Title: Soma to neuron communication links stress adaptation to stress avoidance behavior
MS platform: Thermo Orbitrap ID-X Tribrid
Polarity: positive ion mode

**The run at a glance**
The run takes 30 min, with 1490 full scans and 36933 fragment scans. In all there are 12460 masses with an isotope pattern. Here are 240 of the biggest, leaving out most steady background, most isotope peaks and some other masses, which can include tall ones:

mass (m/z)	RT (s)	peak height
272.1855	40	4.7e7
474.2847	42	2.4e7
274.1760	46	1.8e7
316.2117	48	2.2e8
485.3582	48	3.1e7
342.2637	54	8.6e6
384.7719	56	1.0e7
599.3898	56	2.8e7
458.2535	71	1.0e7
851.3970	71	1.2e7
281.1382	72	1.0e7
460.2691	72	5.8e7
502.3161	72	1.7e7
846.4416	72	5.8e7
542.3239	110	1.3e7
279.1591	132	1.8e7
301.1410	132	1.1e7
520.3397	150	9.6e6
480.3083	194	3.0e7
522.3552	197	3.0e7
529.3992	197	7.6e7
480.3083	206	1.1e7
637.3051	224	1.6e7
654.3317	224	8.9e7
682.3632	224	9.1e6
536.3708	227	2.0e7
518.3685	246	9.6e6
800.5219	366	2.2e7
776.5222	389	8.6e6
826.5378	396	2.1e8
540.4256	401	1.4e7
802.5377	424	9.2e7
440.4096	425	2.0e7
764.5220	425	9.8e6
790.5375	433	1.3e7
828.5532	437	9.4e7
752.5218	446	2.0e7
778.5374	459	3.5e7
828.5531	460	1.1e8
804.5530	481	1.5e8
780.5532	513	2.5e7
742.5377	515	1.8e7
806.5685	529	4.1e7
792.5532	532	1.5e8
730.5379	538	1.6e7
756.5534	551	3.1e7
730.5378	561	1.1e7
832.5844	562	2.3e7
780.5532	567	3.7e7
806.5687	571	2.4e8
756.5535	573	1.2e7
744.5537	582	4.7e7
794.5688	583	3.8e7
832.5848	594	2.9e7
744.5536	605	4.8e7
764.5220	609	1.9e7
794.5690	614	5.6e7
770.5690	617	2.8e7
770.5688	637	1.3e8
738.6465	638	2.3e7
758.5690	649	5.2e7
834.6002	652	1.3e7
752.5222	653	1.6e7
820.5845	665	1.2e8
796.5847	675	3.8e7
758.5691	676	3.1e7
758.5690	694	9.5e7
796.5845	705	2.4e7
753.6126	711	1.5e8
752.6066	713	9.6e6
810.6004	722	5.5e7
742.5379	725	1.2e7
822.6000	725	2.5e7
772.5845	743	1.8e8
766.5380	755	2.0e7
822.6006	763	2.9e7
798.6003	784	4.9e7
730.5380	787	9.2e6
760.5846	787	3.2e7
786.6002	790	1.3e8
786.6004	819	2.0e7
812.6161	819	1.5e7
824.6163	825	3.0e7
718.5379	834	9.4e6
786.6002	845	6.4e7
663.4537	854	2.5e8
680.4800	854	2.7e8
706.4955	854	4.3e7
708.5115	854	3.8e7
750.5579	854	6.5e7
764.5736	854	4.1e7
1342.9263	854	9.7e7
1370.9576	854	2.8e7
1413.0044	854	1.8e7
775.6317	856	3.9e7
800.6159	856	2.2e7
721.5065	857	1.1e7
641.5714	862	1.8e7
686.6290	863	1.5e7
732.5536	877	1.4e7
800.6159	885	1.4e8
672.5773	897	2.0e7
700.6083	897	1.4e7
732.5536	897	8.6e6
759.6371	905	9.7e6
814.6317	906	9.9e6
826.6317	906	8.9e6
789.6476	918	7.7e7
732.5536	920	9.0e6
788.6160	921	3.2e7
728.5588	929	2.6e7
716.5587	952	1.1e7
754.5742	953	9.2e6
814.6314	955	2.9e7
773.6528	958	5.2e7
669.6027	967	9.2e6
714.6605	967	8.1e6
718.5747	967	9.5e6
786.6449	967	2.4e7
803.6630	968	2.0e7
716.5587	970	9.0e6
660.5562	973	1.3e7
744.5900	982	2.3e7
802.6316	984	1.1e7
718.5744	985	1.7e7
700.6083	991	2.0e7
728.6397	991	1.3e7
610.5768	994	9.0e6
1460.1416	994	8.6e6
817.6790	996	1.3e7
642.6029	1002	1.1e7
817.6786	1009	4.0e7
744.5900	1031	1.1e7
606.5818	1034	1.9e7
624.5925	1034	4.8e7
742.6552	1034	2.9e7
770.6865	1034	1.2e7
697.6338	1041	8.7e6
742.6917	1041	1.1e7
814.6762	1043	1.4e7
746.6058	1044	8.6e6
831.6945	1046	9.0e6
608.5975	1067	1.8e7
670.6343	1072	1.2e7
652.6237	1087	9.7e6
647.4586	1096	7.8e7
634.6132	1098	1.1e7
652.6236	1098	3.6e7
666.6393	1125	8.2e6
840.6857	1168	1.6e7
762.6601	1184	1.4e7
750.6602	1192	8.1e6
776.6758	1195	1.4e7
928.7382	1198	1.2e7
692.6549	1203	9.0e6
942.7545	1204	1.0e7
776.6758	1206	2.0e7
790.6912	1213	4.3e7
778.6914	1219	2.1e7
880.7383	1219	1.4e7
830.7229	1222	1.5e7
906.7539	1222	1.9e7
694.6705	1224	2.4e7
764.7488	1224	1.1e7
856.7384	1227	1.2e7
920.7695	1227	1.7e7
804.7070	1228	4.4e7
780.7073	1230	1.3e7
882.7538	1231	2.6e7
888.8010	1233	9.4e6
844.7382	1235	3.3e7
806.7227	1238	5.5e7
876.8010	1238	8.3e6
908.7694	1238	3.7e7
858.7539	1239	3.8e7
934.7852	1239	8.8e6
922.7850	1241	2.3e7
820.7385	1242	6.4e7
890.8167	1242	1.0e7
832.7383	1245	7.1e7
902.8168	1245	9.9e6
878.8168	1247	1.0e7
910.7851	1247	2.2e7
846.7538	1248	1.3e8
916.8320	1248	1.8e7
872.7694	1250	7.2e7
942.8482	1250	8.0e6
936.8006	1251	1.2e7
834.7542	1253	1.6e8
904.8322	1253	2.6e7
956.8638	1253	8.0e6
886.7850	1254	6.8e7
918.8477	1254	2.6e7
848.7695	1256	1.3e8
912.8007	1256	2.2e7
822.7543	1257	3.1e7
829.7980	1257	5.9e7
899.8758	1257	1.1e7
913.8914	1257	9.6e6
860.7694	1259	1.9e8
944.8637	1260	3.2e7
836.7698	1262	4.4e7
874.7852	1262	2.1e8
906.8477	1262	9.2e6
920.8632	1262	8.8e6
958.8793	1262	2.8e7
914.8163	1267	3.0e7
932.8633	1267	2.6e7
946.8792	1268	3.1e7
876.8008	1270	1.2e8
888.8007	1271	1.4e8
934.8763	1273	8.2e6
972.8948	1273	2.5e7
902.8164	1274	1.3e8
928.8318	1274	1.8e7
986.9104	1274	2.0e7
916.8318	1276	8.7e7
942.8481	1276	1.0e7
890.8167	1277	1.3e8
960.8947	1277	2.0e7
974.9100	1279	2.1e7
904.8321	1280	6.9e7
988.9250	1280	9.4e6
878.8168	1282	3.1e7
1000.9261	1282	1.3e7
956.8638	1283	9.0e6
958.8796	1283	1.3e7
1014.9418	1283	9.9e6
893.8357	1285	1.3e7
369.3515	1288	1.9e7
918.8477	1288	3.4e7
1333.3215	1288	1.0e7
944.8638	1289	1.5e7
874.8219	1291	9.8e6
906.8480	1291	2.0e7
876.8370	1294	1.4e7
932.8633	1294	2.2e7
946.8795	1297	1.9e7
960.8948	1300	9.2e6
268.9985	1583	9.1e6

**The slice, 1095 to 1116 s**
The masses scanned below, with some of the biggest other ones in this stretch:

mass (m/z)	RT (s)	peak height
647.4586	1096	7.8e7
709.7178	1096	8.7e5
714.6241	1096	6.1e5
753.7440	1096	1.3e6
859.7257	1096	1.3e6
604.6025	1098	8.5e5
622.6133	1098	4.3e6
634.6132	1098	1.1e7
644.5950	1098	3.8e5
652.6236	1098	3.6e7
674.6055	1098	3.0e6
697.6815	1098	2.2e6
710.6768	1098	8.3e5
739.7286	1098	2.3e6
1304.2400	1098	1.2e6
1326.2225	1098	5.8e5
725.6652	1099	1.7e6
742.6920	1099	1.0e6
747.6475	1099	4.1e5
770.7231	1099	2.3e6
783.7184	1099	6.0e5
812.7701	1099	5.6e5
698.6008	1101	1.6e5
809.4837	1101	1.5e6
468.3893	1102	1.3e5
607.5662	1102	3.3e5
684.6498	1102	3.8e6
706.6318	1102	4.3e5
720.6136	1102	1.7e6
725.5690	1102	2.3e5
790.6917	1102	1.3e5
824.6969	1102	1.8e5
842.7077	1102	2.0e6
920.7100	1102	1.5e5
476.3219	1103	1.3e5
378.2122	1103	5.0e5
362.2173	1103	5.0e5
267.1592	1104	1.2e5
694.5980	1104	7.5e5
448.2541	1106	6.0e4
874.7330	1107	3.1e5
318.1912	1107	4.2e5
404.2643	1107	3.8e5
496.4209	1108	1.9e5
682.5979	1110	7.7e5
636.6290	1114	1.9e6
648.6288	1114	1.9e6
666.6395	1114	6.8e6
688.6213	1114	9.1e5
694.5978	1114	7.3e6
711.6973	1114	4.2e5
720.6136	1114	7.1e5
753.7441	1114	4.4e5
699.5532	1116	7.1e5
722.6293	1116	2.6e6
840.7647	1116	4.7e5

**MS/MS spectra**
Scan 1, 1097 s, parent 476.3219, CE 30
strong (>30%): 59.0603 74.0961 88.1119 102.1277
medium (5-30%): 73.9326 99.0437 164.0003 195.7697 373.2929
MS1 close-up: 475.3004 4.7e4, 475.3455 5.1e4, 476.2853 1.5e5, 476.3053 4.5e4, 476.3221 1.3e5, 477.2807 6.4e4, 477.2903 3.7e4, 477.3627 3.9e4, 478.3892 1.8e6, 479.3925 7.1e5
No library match. Formula: undetermined. Small ions: 102.1277 C6H16N+, 99.0437 C5H7O2+, 88.1119 C5H14N+, 74.0961 C4H12N+, 59.0603 C2H7N2+. The spectrum may be mixed.

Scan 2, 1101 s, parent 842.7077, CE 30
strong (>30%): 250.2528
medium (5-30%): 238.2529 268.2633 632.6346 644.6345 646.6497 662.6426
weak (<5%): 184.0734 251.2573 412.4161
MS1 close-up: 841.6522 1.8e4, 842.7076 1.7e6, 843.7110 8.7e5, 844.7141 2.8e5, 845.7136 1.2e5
Fragment formulas: 644.6345 C43H82NO2+, 268.2633 C17H34NO+, 250.2528 C17H32N+, 238.2529 C16H32N+. [M+H]+ of HexCer 43:1;O3, C49H95NO9.

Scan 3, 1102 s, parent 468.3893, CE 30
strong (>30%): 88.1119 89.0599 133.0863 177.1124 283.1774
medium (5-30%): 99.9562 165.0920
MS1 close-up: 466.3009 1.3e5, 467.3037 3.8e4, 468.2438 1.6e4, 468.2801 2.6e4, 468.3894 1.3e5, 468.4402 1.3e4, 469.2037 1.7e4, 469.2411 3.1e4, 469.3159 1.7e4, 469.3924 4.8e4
Tentative composition C24H54NO7+. Class: Organooxygen compounds.

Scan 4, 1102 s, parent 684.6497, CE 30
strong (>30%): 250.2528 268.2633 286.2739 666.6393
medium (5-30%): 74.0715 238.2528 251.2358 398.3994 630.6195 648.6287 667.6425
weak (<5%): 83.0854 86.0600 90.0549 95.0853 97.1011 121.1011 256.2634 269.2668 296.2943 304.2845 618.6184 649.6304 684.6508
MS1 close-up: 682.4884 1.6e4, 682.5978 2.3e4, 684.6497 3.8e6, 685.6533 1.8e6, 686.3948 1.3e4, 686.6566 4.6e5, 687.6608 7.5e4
Assigned product ions: 666.6393 C42H84NO4+, 286.2739 C17H36NO2+, 268.2633 C17H34NO+, 250.2528 C17H32N+. C42H86NO5+; most likely C42H85NO5 as [M+H]+. No structure assigned. Class: Sphingolipids.

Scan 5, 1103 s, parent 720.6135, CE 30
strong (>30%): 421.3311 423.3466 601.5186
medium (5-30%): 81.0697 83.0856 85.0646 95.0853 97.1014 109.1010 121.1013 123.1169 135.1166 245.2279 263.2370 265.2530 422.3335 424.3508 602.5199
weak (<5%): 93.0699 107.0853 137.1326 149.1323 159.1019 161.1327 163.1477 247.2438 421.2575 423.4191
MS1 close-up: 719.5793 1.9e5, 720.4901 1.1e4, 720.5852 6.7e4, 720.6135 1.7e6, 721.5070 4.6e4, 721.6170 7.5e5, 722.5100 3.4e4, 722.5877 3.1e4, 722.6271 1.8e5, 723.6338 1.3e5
Fragments: 601.5186 C39H69O4+, 423.3466 C26H47O4+, 421.3311 C26H45O4+, 95.0853 C7H11+, 85.0646 C5H9O+, 81.0697 C6H9+. Tentative composition C44H82NO6+.

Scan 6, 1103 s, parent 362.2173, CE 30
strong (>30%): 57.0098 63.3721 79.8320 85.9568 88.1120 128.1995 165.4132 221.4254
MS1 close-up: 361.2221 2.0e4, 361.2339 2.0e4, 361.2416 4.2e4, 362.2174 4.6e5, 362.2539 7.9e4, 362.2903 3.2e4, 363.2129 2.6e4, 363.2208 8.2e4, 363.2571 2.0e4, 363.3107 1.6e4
Tentative composition C17H32NO7+. This scan alone may not settle the call. Much of the strong signal is not assigned to this ion.

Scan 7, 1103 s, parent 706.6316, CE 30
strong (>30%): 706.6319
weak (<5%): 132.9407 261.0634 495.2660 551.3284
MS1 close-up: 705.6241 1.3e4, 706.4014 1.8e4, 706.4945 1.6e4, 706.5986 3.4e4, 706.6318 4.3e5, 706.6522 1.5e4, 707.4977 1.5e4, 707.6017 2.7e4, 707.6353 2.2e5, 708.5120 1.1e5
Comes out with scan 4, and together they fit one molecule, C42H85NO5, as [M+H]+ there and [M+Na]+ here. The ion is then C42H85NNaO5+.

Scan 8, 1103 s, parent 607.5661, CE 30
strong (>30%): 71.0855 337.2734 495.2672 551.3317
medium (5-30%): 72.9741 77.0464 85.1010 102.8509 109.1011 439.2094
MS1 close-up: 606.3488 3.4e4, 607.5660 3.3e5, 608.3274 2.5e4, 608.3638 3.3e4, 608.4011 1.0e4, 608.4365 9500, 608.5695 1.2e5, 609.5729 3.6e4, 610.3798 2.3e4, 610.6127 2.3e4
Fragments: 337.2734 C21H37O3+, 109.1011 C8H13+, 85.1010 C6H13+, 71.0855 C5H11+. Tentative composition C39H75O4+.

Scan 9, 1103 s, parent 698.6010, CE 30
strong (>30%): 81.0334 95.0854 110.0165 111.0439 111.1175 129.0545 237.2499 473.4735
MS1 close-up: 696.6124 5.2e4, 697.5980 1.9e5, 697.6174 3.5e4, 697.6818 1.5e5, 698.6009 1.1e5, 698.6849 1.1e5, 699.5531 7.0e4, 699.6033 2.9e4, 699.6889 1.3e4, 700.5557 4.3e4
C42H81O7+; most likely C42H80O7 as [M+H]+. No structure assigned. What was isolated is the M+1 isotope of that ion.

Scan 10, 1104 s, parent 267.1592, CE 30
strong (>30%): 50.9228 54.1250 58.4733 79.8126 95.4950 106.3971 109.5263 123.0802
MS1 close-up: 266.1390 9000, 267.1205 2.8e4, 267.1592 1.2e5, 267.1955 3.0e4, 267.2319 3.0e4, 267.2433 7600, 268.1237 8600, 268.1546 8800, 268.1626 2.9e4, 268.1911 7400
Tentative composition C15H23O4+. This scan alone may not settle the call. Much of the strong signal is not assigned to this ion.

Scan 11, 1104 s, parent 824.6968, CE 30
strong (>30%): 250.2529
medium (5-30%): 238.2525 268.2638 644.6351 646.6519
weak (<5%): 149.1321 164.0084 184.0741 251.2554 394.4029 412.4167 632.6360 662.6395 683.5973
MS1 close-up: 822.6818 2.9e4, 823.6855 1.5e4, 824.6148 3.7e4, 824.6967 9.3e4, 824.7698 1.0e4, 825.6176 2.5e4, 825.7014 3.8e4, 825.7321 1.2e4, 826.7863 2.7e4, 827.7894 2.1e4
Comes out with scan 2, and together they fit one molecule, C49H95NO9, as [M+H]+ there and [M+H-H2O]+ here. Going by this scan only: Fragment formulas: 268.2638 C17H34NO+, 250.2529 C17H32N+, 238.2525 C16H32N+. [M+H]+ of HexCer 43:2;O2, C49H93NO8.

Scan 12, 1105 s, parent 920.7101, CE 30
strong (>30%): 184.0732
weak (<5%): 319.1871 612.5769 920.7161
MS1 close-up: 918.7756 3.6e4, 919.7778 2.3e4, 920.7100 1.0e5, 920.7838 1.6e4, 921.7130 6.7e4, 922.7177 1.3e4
C54H99NO8P+; most likely C54H98NO8P as [M+H]+. No structure assigned. Class: Glycerophospholipids.

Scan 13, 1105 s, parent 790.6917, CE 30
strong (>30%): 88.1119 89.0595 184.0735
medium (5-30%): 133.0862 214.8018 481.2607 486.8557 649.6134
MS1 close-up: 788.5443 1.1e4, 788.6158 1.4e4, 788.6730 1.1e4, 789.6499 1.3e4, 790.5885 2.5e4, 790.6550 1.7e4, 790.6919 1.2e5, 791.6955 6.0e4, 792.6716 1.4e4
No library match. Formula: undetermined. Small ions: 89.0595 C4H9O2+, 88.1119 C5H14N+. Often a marker: 89.0595 (polyethylene glycol unit); isomers are possible.

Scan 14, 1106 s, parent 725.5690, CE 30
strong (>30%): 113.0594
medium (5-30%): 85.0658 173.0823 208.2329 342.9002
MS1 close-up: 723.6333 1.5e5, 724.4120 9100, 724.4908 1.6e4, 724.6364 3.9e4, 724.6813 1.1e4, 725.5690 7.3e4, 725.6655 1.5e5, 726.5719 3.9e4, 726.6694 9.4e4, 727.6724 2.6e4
Tentative composition C44H78NaO6+. The spectrum may be mixed.

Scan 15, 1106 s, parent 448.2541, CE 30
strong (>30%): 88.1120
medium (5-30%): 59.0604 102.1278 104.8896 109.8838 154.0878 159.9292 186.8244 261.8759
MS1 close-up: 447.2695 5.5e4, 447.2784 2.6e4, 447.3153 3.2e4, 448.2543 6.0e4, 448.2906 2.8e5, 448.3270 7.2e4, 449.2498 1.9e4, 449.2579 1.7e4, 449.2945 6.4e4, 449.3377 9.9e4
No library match. Formula: undetermined. Small ions: 102.1278 C6H16N+, 88.1120 C5H14N+, 59.0604 C2H7N2+. The spectrum may be mixed.

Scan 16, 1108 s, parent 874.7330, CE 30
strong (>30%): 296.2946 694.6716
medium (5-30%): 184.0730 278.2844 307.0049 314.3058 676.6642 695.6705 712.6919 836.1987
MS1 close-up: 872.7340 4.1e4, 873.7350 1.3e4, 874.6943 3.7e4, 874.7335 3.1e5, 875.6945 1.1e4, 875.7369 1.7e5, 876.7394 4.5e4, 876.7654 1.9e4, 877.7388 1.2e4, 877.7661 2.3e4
Peaks explained: 695.6705 C48H87O2+, 694.6716 C44H88NO4+, 296.2946 C19H38NO+, 278.2844 C19H36N+. C50H100NO10+; most likely C50H99NO10 as [M+H]+. No structure assigned. Class: Sphingolipids.

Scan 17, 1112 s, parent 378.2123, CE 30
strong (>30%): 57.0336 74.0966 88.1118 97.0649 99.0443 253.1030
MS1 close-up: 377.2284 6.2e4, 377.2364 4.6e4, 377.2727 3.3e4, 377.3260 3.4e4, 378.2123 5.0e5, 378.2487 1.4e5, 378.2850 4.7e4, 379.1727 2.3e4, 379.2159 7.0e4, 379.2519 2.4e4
Composition C17H32NO8+; not identified further. This scan alone may not settle the call.

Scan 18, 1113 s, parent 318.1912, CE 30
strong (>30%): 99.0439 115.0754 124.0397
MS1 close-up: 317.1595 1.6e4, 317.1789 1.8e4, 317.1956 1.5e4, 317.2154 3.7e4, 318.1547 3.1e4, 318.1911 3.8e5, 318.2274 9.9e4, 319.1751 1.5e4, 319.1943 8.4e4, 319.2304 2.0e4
Tentative composition C15H28NO6+.

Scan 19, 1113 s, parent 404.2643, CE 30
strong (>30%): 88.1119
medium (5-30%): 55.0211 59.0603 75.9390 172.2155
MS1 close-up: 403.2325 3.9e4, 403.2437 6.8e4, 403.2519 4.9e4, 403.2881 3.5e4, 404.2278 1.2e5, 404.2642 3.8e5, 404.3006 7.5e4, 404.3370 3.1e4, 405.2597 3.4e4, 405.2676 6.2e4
Tentative composition C20H38NO7+. This scan alone may not settle the call.

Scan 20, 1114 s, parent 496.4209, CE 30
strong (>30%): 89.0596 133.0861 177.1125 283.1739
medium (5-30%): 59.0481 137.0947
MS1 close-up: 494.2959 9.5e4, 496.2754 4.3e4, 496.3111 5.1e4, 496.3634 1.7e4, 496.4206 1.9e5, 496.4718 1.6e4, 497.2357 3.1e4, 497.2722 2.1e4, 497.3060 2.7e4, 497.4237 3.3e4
Peaks explained: 283.1739 C12H27O7+, 59.0481 C3H7O+. C26H58NO7+; most likely C26H54O7 as [M+NH4]+. No structure assigned. Class: Organooxygen compounds.

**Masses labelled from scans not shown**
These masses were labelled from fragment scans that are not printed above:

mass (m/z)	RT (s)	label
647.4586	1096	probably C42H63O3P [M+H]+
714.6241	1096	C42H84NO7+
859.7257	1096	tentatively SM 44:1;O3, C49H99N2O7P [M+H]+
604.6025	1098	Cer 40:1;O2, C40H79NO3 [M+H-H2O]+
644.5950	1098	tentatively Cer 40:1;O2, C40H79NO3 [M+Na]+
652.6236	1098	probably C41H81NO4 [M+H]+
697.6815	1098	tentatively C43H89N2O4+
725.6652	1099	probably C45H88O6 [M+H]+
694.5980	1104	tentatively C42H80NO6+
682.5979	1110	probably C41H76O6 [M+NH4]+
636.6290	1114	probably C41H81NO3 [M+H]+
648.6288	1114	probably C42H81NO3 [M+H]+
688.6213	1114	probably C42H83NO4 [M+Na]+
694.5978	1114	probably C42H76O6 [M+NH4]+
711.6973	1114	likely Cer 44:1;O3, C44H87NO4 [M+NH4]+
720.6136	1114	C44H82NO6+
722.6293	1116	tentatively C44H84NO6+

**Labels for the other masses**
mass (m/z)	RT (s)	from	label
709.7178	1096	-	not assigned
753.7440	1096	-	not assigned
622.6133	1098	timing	probably [M+H]+ of the molecule that gives 644.5950 (tentatively Cer 40:1;O2)
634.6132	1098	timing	probably [M+H-H2O]+ of the molecule that gives 652.6236 (C41H81NO4)
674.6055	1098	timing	probably [M+Na]+ of the molecule that gives 652.6236 (C41H81NO4)
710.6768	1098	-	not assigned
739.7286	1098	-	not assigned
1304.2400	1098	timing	probably [2M+H]+ of the molecule that gives 652.6236 (C41H81NO4)
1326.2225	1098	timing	probably [2M+Na]+ of the molecule that gives 652.6236 (C41H81NO4)
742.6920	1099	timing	probably [M+NH4]+ of the molecule that gives 725.6652 (C45H88O6)
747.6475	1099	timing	probably [M+Na]+ of the molecule that gives 725.6652 (C45H88O6)
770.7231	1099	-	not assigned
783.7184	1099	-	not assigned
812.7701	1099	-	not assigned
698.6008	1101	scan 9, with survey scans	probably an isotope peak of 697.5978
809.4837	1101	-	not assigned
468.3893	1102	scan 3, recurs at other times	tentatively C24H54NO7+ (perhaps background, or a peak's tail)
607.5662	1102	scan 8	tentatively C39H75O4+
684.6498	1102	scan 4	probably C42H85NO5 [M+H]+
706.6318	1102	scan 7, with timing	probably [M+Na]+ of the molecule that gives 684.6498 (C42H85NO5)
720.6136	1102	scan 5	tentatively C44H82NO6+
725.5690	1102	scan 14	tentatively C44H78NaO6+ (the spectrum may be mixed)
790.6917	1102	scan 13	not assigned
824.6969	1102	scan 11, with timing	HexCer 43:2;O2, C49H93NO8 [M+H]+, though it may just be [M+H-H2O]+ of the molecule that gives 842.7077 (HexCer 43:1;O3)
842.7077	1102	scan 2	HexCer 43:1;O3, C49H95NO9 [M+H]+
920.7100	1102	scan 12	probably C54H98NO8P [M+H]+
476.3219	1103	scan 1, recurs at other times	not assigned (perhaps background, or a peak's tail)
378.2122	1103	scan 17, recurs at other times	probably C17H32NO8+ (perhaps background, or a peak's tail)
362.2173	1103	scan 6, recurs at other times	tentatively C17H32NO7+ (the spectrum may be mixed) (perhaps background, or a peak's tail)
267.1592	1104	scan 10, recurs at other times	tentatively C15H23O4+ (the spectrum may be mixed) (perhaps background, or a peak's tail)
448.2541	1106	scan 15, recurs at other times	not assigned (perhaps background, or a peak's tail)
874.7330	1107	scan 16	probably C50H99NO10 [M+H]+
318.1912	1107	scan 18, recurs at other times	tentatively C15H28NO6+ (perhaps background, or a peak's tail)
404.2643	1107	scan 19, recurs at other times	tentatively C20H38NO7+ (perhaps background, or a peak's tail)
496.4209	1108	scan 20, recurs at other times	probably C26H54O7 [M+NH4]+ (perhaps background, or a peak's tail)
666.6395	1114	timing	probably [M+H]+ of the molecule that gives 688.6213 (C42H83NO4)
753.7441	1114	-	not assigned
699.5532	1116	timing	probably [M+Na]+ of the molecule that gives 694.5978 (C42H76O6)
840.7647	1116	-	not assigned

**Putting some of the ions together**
- At 1098 s, 2 masses probably come from one molecule, tentatively Cer 40:1;O2 (C40H79NO3): 644.5950 [M+Na]+ and 622.6133 [M+H]+.
- At 1098 s, 5 masses probably come from one molecule, C41H81NO4: 652.6236 [M+H]+, 674.6055 [M+Na]+, 634.6132 [M+H-H2O]+, 1304.2400 [2M+H]+ and 1326.2225 [2M+Na]+.
- At 1099 s, 3 masses probably come from one molecule, C45H88O6: 725.6652 [M+H]+, 747.6475 [M+Na]+ and 742.6920 [M+NH4]+.
- At 1102 s, 2 masses probably come from one molecule, C42H85NO5: 684.6498 [M+H]+ and 706.6318 [M+Na]+.
- At 1114 s, 2 masses probably come from one molecule, C42H76O6: 694.5978 [M+NH4]+ and 699.5532 [M+Na]+.
- At 1114 s, 2 masses probably come from one molecule, C42H83NO4: 688.6213 [M+Na]+ and 666.6395 [M+H]+.